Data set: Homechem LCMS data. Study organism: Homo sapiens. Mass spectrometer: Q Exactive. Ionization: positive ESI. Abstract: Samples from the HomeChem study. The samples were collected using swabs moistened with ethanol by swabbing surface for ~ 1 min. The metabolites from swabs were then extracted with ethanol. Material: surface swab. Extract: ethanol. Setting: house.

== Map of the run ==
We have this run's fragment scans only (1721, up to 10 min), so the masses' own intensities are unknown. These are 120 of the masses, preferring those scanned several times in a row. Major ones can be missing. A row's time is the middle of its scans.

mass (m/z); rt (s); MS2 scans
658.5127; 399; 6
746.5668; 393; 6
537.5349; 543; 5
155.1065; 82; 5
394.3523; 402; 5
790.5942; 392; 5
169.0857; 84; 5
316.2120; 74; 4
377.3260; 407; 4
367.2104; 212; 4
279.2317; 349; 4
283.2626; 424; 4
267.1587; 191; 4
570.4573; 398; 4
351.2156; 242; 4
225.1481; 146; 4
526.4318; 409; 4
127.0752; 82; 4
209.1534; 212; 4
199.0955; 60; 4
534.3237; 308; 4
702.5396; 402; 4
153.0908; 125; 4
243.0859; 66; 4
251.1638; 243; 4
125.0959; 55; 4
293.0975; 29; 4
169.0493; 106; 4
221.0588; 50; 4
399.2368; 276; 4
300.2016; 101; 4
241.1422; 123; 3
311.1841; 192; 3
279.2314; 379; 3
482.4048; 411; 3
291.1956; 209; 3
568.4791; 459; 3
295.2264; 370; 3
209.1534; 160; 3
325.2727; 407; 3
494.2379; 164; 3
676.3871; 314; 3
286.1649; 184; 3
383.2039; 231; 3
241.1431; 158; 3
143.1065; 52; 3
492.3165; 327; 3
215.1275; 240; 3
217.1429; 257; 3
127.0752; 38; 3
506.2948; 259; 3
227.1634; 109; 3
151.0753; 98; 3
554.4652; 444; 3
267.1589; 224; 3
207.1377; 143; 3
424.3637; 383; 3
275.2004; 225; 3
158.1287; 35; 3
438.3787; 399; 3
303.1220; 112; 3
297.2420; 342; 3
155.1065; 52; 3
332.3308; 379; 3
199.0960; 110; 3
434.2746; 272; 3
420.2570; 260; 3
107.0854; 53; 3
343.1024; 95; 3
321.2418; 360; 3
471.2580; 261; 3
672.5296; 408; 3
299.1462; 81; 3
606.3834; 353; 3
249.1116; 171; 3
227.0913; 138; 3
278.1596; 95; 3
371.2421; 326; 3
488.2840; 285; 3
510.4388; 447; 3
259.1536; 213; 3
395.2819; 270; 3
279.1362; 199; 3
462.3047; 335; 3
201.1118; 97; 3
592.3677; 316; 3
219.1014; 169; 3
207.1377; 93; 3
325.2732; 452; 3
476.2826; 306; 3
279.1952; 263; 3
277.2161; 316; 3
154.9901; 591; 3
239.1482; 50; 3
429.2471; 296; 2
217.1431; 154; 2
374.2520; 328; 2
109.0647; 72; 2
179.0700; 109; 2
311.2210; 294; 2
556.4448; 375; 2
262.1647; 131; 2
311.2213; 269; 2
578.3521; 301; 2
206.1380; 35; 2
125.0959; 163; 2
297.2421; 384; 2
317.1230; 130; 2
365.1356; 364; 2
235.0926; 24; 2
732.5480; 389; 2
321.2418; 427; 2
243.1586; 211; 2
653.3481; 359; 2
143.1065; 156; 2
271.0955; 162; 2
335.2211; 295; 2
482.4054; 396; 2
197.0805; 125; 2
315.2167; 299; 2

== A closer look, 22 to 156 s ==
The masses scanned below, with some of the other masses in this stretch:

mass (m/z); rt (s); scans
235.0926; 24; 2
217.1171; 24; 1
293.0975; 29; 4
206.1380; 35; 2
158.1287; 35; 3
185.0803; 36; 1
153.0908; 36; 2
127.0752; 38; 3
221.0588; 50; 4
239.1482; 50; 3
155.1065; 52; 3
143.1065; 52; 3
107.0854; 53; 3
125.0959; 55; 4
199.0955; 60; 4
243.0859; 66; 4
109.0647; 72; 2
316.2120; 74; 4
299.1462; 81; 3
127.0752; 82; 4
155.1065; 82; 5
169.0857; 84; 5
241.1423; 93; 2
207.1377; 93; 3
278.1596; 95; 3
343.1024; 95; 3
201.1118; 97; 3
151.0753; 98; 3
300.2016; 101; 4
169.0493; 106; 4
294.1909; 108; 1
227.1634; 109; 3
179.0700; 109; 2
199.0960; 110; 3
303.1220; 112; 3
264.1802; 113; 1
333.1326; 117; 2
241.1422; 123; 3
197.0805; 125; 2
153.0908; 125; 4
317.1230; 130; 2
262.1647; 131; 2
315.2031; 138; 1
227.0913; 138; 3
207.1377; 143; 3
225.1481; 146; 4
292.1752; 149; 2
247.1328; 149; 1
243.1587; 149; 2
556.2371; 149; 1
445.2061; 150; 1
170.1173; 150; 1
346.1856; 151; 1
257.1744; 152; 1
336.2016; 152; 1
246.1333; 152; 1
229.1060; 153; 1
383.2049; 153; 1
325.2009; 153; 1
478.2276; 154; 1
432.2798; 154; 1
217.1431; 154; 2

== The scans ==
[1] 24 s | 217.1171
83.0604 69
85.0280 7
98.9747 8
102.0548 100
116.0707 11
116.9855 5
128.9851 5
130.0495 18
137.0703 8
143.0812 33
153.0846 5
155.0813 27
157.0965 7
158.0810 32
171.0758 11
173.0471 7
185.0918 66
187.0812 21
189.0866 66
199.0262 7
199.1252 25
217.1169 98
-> Best ion formula, uncertain: C9H17N2O4+. A better scan would help confirm this. Estimated probability 0.62.
Peak assignments:
- 217.1169 precursor
- 189.0866 C7H13N2O4+ loss of C2H4
- 185.0918 C8H13N2O3+ loss of CH4O
- 171.0758 C7H11N2O3+ loss of C2H6O
- 158.0810 C7H12NO3+ loss of C2H5NO
- 157.0965 C7H13N2O2+ loss of C2H4O2
- 155.0813 C7H11N2O2+ loss of C2H6O2
- 143.0812 C6H11N2O2+ loss of C3H6O2
- 137.0703 C7H9N2O+
- 130.0495 C5H8NO3+ loss of C4H9NO
- 116.0707 C5H10NO2+ loss of C4H7NO2
- 102.0548 C4H8NO2+ loss of C5H9NO2
- 85.0280 C4H5O2+ loss of C5H12N2O2
- 83.0604 C4H7N2+ loss of C5H10O4
Candidates for C9H16N2O4 [M+H]+, with the chance of each:
- N-acetyltheanine, CCNC(=O)CCC(NC(C)=O)C(=O)O: 29%
- other: 71%

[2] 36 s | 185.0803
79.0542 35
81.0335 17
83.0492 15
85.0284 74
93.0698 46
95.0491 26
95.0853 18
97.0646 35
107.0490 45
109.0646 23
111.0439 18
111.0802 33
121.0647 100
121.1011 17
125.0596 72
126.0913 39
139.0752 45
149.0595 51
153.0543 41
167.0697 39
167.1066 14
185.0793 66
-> The ion is C9H13O4+. Estimated probability 1.00.
Peak assignments:
- 185.0793 precursor
- 167.0697 C9H11O3+ loss of H2O
- 153.0543 C8H9O3+ loss of CH4O
- 149.0595 C9H9O2+ loss of 2 H2O
- 139.0752 C8H11O2+ loss of CH2O2
- 125.0596 C7H9O2+ loss of C2H4O2
- 121.0647 C8H9O+ loss of CH2O2 + H2O
- 111.0802 C7H11O+ loss of C2H2O3
- 111.0439 C6H7O2+ loss of C3H6O2
- 109.0646 C7H9O+ loss of C2H4O3
- 107.0490 C7H7O+ loss of C2H6O3
- 97.0646 C6H9O+ loss of C3H4O3
- 95.0853 C7H11+ loss of C2H2O4
- 95.0491 C6H7O+ loss of C3H6O3
- 93.0698 C7H9+ loss of C2H4O4
- 85.0284 C4H5O2+ loss of C5H8O2
- 83.0492 C5H7O+ loss of C4H6O3
- 81.0335 C5H5O+ loss of C4H8O3
- 79.0542 C6H7+ loss of C3H6O4

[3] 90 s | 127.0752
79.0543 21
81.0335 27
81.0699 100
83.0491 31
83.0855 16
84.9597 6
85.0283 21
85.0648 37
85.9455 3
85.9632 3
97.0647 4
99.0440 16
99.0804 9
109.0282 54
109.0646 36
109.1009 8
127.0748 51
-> Ion C7H11O2+, likely [M+H]+ of C7H10O2; structure open. Estimated probability 0.78.
Peak assignments:
- 127.0748 precursor
- 109.0646 C7H9O+ loss of H2O
- 99.0804 C6H11O+ loss of CO
- 99.0440 C5H7O2+ loss of C2H4
- 97.0647 C6H9O+ loss of CH2O
- 85.0648 C5H9O+ loss of C2H2O
- 85.0283 C4H5O2+ loss of C3H6
- 83.0855 C6H11+ loss of CO2
- 83.0491 C5H7O+ loss of C2H4O
- 81.0699 C6H9+ loss of CH2O2
- 81.0335 C5H5O+ loss of C2H6O
- 79.0543 C6H7+ loss of CH4O2
Candidates for C7H10O2 [M+H]+, with the chance of each:
- 2-oxohept-3-enal, CCCC=CC(=O)C=O: 4%
- 5-propylfuran-3-one, CCCC1=CC(=O)CO1: 4%
- 2-propylbut-2-enedial, CCCC(C=O)=CC=O: 4%
- 4-oxohept-2-enal, CCCC(=O)C=CC=O: 4%
- other: 84%

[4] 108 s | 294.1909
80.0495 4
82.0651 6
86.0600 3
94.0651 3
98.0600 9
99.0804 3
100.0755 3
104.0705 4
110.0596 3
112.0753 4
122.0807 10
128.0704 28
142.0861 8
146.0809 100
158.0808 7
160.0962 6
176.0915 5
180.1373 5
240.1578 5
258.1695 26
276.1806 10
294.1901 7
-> The ion is C13H28NO6+. Estimated probability 1.00.
Peak assignments:
- 294.1901 precursor
- 276.1806 C13H26NO5+ loss of H2O
- 258.1695 C13H24NO4+ loss of 2 H2O
- 180.1373 C11H18NO+
- 176.0915 C7H14NO4+ loss of C6H14O2
- 160.0962 C7H14NO3+ loss of C6H14O3
- 158.0808 C7H12NO3+
- 146.0809 C6H12NO3+ loss of C7H16O3
- 142.0861 C7H12NO2+
- 128.0704 C6H10NO2+
- 122.0807 C4H12NO3+ loss of C9H16O3
- 112.0753 C6H10NO+
- 98.0600 C5H8NO+
- 82.0651 C5H8N+
- 80.0495 C5H6N+

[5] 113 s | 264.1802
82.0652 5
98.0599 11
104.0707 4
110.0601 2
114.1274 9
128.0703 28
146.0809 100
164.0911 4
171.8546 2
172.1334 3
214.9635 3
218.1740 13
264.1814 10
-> Ion C12H26NO5+, likely [M+H]+ of C12H25NO5; structure open. Estimated probability 0.94.
Peak assignments:
- 264.1814 precursor
- 218.1740 C11H24NO3+ loss of CH2O2
- 146.0809 C6H12NO3+ loss of C6H14O2
- 128.0703 C6H10NO2+
- 114.1274 C7H16N+ loss of C5H10O5
- 98.0599 C5H8NO+
- 82.0652 C5H8N+

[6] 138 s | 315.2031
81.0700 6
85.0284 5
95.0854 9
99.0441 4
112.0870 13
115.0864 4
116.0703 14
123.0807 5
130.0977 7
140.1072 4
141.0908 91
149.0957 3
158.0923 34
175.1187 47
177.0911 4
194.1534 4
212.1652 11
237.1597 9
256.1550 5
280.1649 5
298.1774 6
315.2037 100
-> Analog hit: a known compound | CCCC=CC(=O)NC(CCCNC(=N)N)C(=O)O | [M+H]+ | delta +44.0262 | +C2H4O. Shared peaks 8, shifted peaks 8. Formula C14H26N4O4, [M+H]+. Treat the relationship as a lead only.
Peak assignments:
- 315.2037 precursor
- 256.1550 C13H22NO4+ loss of CH5N3
- 237.1597 C13H21N2O2+ loss of CH6N2O2
- 212.1652 C12H22NO2+ loss of C2H5N3O2
- 175.1187 C6H15N4O2+ loss of C8H12O2
- 158.0923 C6H12N3O2+ loss of C8H15NO2
- 141.0908 C8H13O2+ loss of C6H14N4O2
- 130.0977 C5H12N3O+ loss of C9H15NO3
- 116.0703 C5H10NO2+ loss of C9H17N3O2
- 115.0864 C5H11N2O+
- 112.0870 C5H10N3+

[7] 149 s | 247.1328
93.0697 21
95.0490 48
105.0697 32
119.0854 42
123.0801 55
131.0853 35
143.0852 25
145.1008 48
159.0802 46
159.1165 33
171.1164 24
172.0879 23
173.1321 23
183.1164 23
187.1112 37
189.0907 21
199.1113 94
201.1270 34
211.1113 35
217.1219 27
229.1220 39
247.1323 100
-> The ion is C15H19O3+. Estimated probability 1.00.
Peak assignments:
- 247.1323 precursor
- 229.1220 C15H17O2+ loss of H2O
- 217.1219 C14H17O2+ loss of CH2O
- 211.1113 C15H15O+ loss of 2 H2O
- 201.1270 C14H17O+ loss of CH2O2
- 199.1113 C14H15O+ loss of CH4O2
- 189.0907 C12H13O2+ loss of C3H6O
- 187.1112 C13H15O+ loss of C2H4O2
- 183.1164 C14H15+ loss of CH2O2 + H2O
- 173.1321 C13H17+ loss of C2H2O3
- 172.0879 C12H12O+•
- 171.1164 C13H15+ loss of C2H4O3
- 159.1165 C12H15+ loss of C3H4O3
- 159.0802 C11H11O+ loss of C4H8O2
- 145.1008 C11H13+ loss of C4H6O3
- 143.0852 C11H11+ loss of C4H8O3
- 131.0853 C10H11+ loss of C5H8O3
- 119.0854 C9H11+ loss of C6H8O3
- 105.0697 C8H9+ loss of C7H10O3
- 95.0490 C6H7O+ loss of C9H12O2
- 93.0697 C7H9+ loss of C8H10O3

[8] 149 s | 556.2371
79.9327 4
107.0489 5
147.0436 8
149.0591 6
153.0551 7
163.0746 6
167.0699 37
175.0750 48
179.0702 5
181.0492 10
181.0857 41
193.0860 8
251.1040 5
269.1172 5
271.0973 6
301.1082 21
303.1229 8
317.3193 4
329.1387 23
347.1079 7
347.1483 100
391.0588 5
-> The ion is C26H38NO12+. Estimated probability 1.00. Likely class: 2-arylbenzofuran flavonoids.
Peak assignments:
- 347.1483 C19H23O6+
- 329.1387 C19H21O5+
- 303.1229 C17H19O5+
- 301.1082 C20H15NO2+•
- 271.0973 C16H15O4+
- 269.1172 C17H17O3+
- 193.0860 C11H13O3+
- 181.0857 C10H13O3+
- 181.0492 C9H9O4+
- 179.0702 C10H11O3+
- 175.0750 C11H11O2+
- 167.0699 C9H11O3+
- 163.0746 C10H11O2+
- 153.0551 C8H9O3+
- 149.0591 C9H9O2+
- 147.0436 C9H7O2+
- 107.0489 C7H7O+

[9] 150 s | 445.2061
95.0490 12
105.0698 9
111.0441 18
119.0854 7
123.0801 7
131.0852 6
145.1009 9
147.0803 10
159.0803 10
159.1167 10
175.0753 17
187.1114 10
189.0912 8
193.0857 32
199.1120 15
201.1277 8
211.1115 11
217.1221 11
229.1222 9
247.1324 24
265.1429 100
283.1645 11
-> C21H32O10, [M+H]+: CC(C=CC1(O)C2(C)COC1(C)CC(OC1OC(CO)C(O)C(O)C1O)C2)=CC(=O)O or an isomer (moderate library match). Belongs to Lipids and lipid-like molecules / Prenol lipids.
Peak assignments:
- 265.1429 C15H21O4+ loss of C6H12O6
- 247.1324 C15H19O3+ loss of C6H14O7
- 229.1222 C15H17O2+
- 217.1221 C14H17O2+
- 211.1115 C15H15O+
- 201.1277 C14H17O+
- 199.1120 C14H15O+
- 193.0857 C11H13O3+
- 189.0912 C12H13O2+
- 187.1114 C13H15O+
- 175.0753 C11H11O2+
- 159.1167 C12H15+
- 159.0803 C11H11O+
- 147.0803 C10H11O+
- 145.1009 C11H13+
- 131.0852 C10H11+
- 119.0854 C9H11+
- 111.0441 C6H7O2+
- 105.0698 C8H9+
- 95.0490 C6H7O+

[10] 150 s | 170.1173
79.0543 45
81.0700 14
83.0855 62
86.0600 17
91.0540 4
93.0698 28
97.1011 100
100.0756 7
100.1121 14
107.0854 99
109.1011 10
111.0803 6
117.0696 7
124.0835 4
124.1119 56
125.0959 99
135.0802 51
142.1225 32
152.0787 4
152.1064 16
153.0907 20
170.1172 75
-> The ion is C9H16NO2+. Estimated probability 1.00.
Peak assignments:
- 170.1172 precursor
- 153.0907 C9H13O2+ loss of NH3
- 152.1064 C9H14NO+ loss of H2O
- 142.1225 C8H16NO+ loss of CO
- 124.1119 C8H14N+ loss of CH2O2
- 117.0696 C9H9+ loss of 2 H2O + NH3
- 111.0803 C7H11O+ loss of C2H5NO
- 109.1011 C8H13+ loss of CH3NO2
- 107.0854 C8H11+ loss of CH5NO2
- 100.1121 C6H14N+ loss of C3H2O2
- 100.0756 C5H10NO+ loss of C4H6O
- 97.1011 C7H13+ loss of C2H3NO2
- 93.0698 C7H9+ loss of C2H7NO2
- 86.0600 C4H8NO+ loss of C5H8O
- 83.0855 C6H11+ loss of C3H5NO2
- 81.0700 C6H9+ loss of C3H7NO2
- 79.0543 C6H7+ loss of C3H9NO2
Candidates for C9H17NO3 [M+H-H2O]+, with the chance of each:
- 9-amino-9-oxononanoic acid, NC(=O)CCCCCCCC(=O)O: 10%
- other: 90%

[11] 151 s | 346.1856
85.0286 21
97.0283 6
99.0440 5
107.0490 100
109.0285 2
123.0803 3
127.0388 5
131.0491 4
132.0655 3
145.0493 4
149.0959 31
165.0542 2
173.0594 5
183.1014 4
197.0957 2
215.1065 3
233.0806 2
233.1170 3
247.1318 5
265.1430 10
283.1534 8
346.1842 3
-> Tentatively Rhododendrin, CC(CCc1ccc(O)cc1)OC1OC(CO)C(O)C(O)C1O or a related isomer (C16H24O7, [M+NH4]+). Estimated probability 0.56.
Peak assignments:
- 346.1842 precursor
- 283.1534 C15H23O5+ loss of CH5NO2
- 265.1430 C15H21O4+
- 247.1318 C15H19O3+
- 173.0594 C11H9O2+
- 149.0959 C10H13O+ loss of C6H15NO6
- 127.0388 C6H7O3+
- 107.0490 C7H7O+
- 99.0440 C5H7O2+
- 97.0283 C5H5O2+
- 85.0286 C4H5O2+

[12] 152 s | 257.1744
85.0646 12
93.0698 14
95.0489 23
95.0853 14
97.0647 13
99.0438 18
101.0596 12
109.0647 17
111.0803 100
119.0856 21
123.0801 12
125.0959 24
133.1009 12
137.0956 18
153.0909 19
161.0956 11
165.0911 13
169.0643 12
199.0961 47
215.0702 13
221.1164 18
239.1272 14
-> The ion is C14H25O4+. Estimated probability 0.94.
Peak assignments:
- 199.0961 C10H15O4+ loss of C4H10
- 161.0956 C11H13O+
- 153.0909 C9H13O2+ loss of C5H12O2
- 137.0956 C9H13O+ loss of C5H12O3
- 133.1009 C10H13+
- 119.0856 C9H11+
- 111.0803 C7H11O+ loss of C7H14O3
- 109.0647 C7H9O+ loss of C7H16O3
- 101.0596 C5H9O2+ loss of C9H16O2
- 99.0438 C5H7O2+ loss of C9H18O2
- 97.0647 C6H9O+ loss of C8H16O3
- 95.0853 C7H11+ loss of C7H14O4
- 95.0489 C6H7O+ loss of C8H18O3
- 93.0698 C7H9+ loss of C7H16O4
- 85.0646 C5H9O+ loss of C9H16O3

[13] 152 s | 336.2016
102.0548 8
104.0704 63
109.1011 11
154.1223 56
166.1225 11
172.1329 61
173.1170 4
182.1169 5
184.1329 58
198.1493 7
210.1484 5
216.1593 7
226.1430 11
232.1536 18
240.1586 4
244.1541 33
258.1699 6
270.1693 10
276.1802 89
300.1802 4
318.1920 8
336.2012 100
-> Ion C15H30NO7+, likely [M+H]+ of C15H29NO7; structure open. Estimated probability 0.97.
Peak assignments:
- 336.2012 precursor
- 318.1920 C15H28NO6+ loss of H2O
- 300.1802 C15H26NO5+ loss of 2 H2O
- 276.1802 C13H26NO5+ loss of C2H4O2
- 270.1693 C14H24NO4+
- 258.1699 C13H24NO4+ loss of C2H6O3
- 244.1541 C12H22NO4+ loss of C3H8O3
- 240.1586 C13H22NO3+
- 232.1536 C11H22NO4+ loss of C4H8O3
- 226.1430 C12H20NO3+
- 216.1593 C11H22NO3+ loss of C4H8O4
- 210.1484 C12H20NO2+
- 198.1493 C11H20NO2+ loss of C4H10O5
- 184.1329 C10H18NO2+ loss of C5H12O5
- 182.1169 C10H16NO2+
- 173.1170 C9H17O3+ loss of C6H13NO4
- 172.1329 C9H18NO2+ loss of C6H12O5
- 166.1225 C10H16NO+
- 154.1223 C9H16NO+ loss of C6H14O6
- 109.1011 C8H13+
- 104.0704 C4H10NO2+
- 102.0548 C4H8NO2+

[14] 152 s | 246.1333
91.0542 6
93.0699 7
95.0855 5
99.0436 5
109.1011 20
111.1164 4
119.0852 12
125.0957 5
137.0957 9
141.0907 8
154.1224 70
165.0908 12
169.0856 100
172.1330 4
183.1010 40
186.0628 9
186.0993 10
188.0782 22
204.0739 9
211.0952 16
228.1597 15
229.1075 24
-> The ion is C11H20NO5+. Estimated probability 1.00.
Peak assignments:
- 229.1075 C11H17O5+ loss of NH3
- 211.0952 C11H15O4+ loss of H2O + NH3
- 183.1010 C10H15O3+ loss of CH5NO2
- 172.1330 C9H18NO2+ loss of C2H2O3
- 169.0856 C9H13O3+ loss of C2H7NO2
- 165.0908 C10H13O2+
- 154.1224 C9H16NO+ loss of C2H4O4
- 141.0907 C8H13O2+ loss of C3H7NO3
- 137.0957 C9H13O+ loss of C2H7NO4
- 119.0852 C9H11+
- 111.1164 C8H15+ loss of C3H5NO5
- 109.1011 C8H13+ loss of C3H7NO5
- 99.0436 C5H7O2+ loss of C6H13NO3
- 95.0855 C7H11+ loss of C4H9NO5
- 93.0699 C7H9+ loss of C4H11NO5
- 91.0542 C7H7+

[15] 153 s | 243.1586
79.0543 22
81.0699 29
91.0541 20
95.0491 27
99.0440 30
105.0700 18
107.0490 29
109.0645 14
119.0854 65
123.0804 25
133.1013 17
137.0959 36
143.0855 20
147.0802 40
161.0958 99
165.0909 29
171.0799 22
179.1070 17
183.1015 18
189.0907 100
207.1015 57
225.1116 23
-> Ion C13H23O4+, likely [M+H]+ of C13H22O4; structure open. Estimated probability 0.80.
Peak assignments:
- 183.1015 C10H15O3+ loss of C3H8O
- 179.1070 C11H15O2+
- 165.0909 C10H13O2+
- 161.0958 C11H13O+
- 147.0802 C10H11O+
- 143.0855 C11H11+
- 137.0959 C9H13O+ loss of C4H10O3
- 133.1013 C10H13+
- 119.0854 C9H11+
- 109.0645 C7H9O+ loss of C6H14O3
- 107.0490 C7H7O+
- 105.0700 C8H9+
- 99.0440 C5H7O2+ loss of C8H16O2
- 95.0491 C6H7O+ loss of C7H16O3
- 91.0541 C7H7+
- 81.0699 C6H9+ loss of C7H14O4
- 79.0543 C6H7+ loss of C7H16O4

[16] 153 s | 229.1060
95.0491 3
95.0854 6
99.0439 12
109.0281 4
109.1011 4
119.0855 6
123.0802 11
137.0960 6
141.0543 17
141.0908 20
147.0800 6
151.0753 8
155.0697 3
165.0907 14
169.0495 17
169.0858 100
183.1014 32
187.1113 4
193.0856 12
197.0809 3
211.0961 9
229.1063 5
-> The ion is C11H17O5+. Estimated probability 1.00.
Peak assignments:
- 229.1063 precursor
- 211.0961 C11H15O4+ loss of H2O
- 193.0856 C11H13O3+ loss of 2 H2O
- 183.1014 C10H15O3+ loss of CH2O2
- 169.0858 C9H13O3+ loss of C2H4O2
- 169.0495 C8H9O4+ loss of C3H8O
- 165.0907 C10H13O2+ loss of CH2O2 + H2O
- 151.0753 C9H11O2+ loss of C2H6O3
- 147.0800 C10H11O+
- 141.0908 C8H13O2+ loss of C3H4O3
- 141.0543 C7H9O3+ loss of C4H8O2
- 137.0960 C9H13O+ loss of C2H4O4
- 119.0855 C9H11+ loss of C2H6O5
- 109.1011 C8H13+ loss of C3H4O5
- 109.0281 C6H5O2+ loss of C5H12O3
- 99.0439 C5H7O2+ loss of C6H10O3
- 95.0854 C7H11+ loss of C4H6O5

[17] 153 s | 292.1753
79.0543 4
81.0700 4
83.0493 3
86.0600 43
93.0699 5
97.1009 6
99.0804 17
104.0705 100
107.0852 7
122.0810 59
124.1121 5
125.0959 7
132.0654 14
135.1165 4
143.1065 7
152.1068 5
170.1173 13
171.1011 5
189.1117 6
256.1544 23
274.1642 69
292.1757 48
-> Ion C13H26NO6+, likely [M+H]+ of C13H25NO6; structure open. Estimated probability 0.91.
Peak assignments:
- 292.1757 precursor
- 274.1642 C13H24NO5+ loss of H2O
- 256.1544 C13H22NO4+ loss of 2 H2O
- 189.1117 C9H17O4+ loss of C4H9NO2
- 171.1011 C9H15O3+ loss of C4H11NO3
- 170.1173 C9H16NO2+ loss of C4H10O4
- 152.1068 C9H14NO+
- 143.1065 C8H15O2+ loss of C5H11NO4
- 135.1165 C10H15+
- 132.0654 C5H10NO3+ loss of C8H16O3
- 124.1121 C8H14N+ loss of C5H12O6
- 122.0810 C4H12NO3+ loss of C9H14O3
- 107.0852 C8H11+
- 104.0705 C4H10NO2+ loss of C9H16O4
- 99.0804 C6H11O+ loss of C7H15NO5
- 97.1009 C7H13+ loss of C6H13NO6
- 93.0699 C7H9+
- 86.0600 C4H8NO+
- 81.0700 C6H9+

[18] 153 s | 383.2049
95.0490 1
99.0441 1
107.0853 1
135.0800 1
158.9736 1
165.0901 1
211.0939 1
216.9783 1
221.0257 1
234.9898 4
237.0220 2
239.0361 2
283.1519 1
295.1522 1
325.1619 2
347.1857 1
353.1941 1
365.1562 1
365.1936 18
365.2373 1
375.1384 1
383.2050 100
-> Ion C18H32NaO7+, likely [M+Na]+ of C18H32O7; structure open. A better scan would help confirm this. Estimated probability 0.81.
Peak assignments:
- 383.2050 precursor
- 365.1936 C18H30NaO6+ loss of H2O
- 353.1941 C17H30NaO6+ loss of CH2O
- 325.1619 C15H26NaO6+ loss of C3H6O
- 295.1522 C14H24NaO5+ loss of C4H8O2
- 283.1519 C13H24NaO5+ loss of C5H8O2
- 211.0939 C9H16NaO4+ loss of C9H16O3
- 107.0853 C8H11+
- 99.0441 C5H7O2+

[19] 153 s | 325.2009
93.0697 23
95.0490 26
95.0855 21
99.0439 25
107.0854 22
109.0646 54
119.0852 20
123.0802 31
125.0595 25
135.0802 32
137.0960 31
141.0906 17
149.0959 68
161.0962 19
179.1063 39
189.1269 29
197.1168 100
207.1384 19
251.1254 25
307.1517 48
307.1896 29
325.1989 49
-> Best ion formula, uncertain: C18H29O5+. Estimated probability 0.77.
Peak assignments:
- 325.1989 precursor
- 307.1896 C18H27O4+ loss of H2O
- 207.1384 C13H19O2+ loss of C5H10O3
- 197.1168 C11H17O3+ loss of C7H12O2
- 189.1269 C13H17O+ loss of C5H12O4
- 179.1063 C11H15O2+ loss of C7H14O3
- 161.0962 C11H13O+ loss of C7H16O4
- 149.0959 C10H13O+ loss of C8H16O4
- 141.0906 C8H13O2+ loss of C10H16O3
- 137.0960 C9H13O+ loss of C9H16O4
- 125.0595 C7H9O2+
- 119.0852 C9H11+
- 109.0646 C7H9O+
- 107.0854 C8H11+
- 99.0439 C5H7O2+
- 95.0855 C7H11+
- 95.0490 C6H7O+
- 93.0697 C7H9+

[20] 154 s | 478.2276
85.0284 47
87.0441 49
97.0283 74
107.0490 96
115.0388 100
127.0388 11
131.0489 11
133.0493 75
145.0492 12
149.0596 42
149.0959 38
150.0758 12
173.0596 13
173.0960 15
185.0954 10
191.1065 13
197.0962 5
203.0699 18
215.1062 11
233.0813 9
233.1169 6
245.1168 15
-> [M+NH4]+ of C21H32O11; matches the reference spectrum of CC(CCc1ccc(O)cc1)OC1OC(COC2OCC(O)(CO)C2O)C(O)C(O)C1O. A positional isomer or stereoisomer could give the same spectrum. Compound class: Lipids and lipid-like molecules / Fatty Acyls.
Peak assignments:
- 245.1168 C15H17O3+
- 233.1169 C14H17O3+
- 233.0813 C13H13O4+
- 215.1062 C14H15O2+
- 203.0699 C12H11O3+
- 197.0962 C14H13O+
- 191.1065 C12H15O2+
- 185.0954 C13H13O+
- 173.0960 C12H13O+
- 173.0596 C11H9O2+
- 150.0758 C5H12NO4+
- 149.0959 C10H13O+
- 149.0596 C9H9O2+
- 145.0492 C6H9O4+
- 133.0493 C5H9O4+
- 131.0489 C9H7O+
- 127.0388 C6H7O3+
- 115.0388 C5H7O3+
- 107.0490 C7H7O+
- 97.0283 C5H5O2+
- 87.0441 C4H7O2+
- 85.0284 C4H5O2+

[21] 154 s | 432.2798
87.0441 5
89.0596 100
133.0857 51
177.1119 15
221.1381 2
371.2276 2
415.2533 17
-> [M+NH4]+ of C18H38O10, probably Nonaethylene glycol, OCCOCCOCCOCCOCCOCCOCCOCCOCCO. Estimated probability 0.88. Likely class: Organooxygen compounds.
Peak assignments:
- 415.2533 C18H39O10+ loss of NH3
- 177.1119 C8H17O4+ (piece *CCOCCOCCOCCO)
- 133.0857 C6H13O3+ (piece *CCOCCOCCO)
- 89.0596 C4H9O2+ (piece *CCOCCO)
- 87.0441 C4H7O2+
Candidates for C18H38O10 [M+NH4]+, with the chance of each:
- Nonaethylene glycol, OCCOCCOCCOCCOCCOCCOCCOCCOCCO: 88%
- other: 12%

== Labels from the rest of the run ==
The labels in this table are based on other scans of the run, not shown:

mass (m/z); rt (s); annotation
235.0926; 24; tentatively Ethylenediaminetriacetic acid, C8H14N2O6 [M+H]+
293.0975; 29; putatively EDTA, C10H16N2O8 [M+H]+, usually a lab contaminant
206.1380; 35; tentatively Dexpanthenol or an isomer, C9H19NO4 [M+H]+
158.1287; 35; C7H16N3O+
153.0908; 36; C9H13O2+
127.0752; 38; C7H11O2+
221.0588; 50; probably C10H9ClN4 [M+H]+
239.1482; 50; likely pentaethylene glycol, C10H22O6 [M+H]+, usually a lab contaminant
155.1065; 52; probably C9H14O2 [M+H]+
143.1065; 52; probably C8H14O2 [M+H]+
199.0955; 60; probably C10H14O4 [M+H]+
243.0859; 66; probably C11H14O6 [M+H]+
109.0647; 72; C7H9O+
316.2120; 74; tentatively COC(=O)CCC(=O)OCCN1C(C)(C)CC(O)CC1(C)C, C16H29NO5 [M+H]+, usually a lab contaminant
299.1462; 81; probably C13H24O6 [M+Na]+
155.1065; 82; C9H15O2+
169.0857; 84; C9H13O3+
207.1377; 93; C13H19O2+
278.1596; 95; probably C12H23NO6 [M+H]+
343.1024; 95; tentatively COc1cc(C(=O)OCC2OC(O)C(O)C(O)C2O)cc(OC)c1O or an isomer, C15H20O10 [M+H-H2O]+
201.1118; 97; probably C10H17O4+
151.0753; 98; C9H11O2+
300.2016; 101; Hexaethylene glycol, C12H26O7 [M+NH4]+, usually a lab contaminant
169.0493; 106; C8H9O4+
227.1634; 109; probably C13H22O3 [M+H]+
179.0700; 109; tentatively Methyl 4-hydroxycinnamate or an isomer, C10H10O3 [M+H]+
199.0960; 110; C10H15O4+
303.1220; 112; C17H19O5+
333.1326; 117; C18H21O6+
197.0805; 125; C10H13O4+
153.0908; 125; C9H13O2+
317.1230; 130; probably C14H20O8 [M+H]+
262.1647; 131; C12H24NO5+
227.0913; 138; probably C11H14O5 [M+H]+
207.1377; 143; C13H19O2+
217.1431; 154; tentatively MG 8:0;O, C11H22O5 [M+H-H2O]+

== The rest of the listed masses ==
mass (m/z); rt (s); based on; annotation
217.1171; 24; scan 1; tentatively C9H17N2O4+
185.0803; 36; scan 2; C9H13O4+
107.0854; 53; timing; probably [M+H-2H2O]+ of the molecule that gives 143.1065 (C8H14O2)
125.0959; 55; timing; probably [M+H-H2O]+ of the molecule that gives 143.1065 (C8H14O2)
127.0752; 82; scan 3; probably C7H10O2 [M+H]+
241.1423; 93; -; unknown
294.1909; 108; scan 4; C13H28NO6+
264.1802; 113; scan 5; probably C12H25NO5 [M+H]+
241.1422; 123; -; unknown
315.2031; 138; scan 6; probably C14H26N4O4 [M+H]+
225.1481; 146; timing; probably [M+H-H2O]+ of the molecule that gives 243.1587 (C13H22O4)
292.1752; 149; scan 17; probably C13H25NO6 [M+H]+
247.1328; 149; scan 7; C15H19O3+
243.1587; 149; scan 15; probably C13H22O4 [M+H]+
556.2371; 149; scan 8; C26H38NO12+
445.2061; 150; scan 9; tentatively CC(C=CC1(O)C2(C)COC1(C)CC(OC1OC(CO)C(O)C(O)C1O)C2)=CC(=O)O or an isomer, C21H32O10 [M+H]+
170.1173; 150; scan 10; C9H16NO2+
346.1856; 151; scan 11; tentatively Rhododendrin or an isomer, C16H24O7 [M+NH4]+
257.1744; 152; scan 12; C14H25O4+
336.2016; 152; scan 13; probably C15H29NO7 [M+H]+
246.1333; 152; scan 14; C11H20NO5+
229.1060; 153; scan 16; C11H17O5+
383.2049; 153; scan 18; probably C18H32O7 [M+Na]+
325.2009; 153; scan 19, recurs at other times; tentatively C18H29O5+ (perhaps background, or a peak's tail)
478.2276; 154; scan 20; putatively CC(CCc1ccc(O)cc1)OC1OC(COC2OCC(O)(CO)C2O)C(O)C(O)C1O or an isomer, C21H32O11 [M+NH4]+
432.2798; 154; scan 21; likely Nonaethylene glycol, C18H38O10 [M+NH4]+, usually a lab contaminant

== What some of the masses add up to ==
- At 52 s, 3 masses probably come from one molecule, C8H14O2: 143.1065 [M+H]+, 125.0959 [M+H-H2O]+ and 107.0854 [M+H-2H2O]+.
- At 149 s, 2 masses probably come from one molecule, C13H22O4: 243.1587 [M+H]+ and 225.1481 [M+H-H2O]+.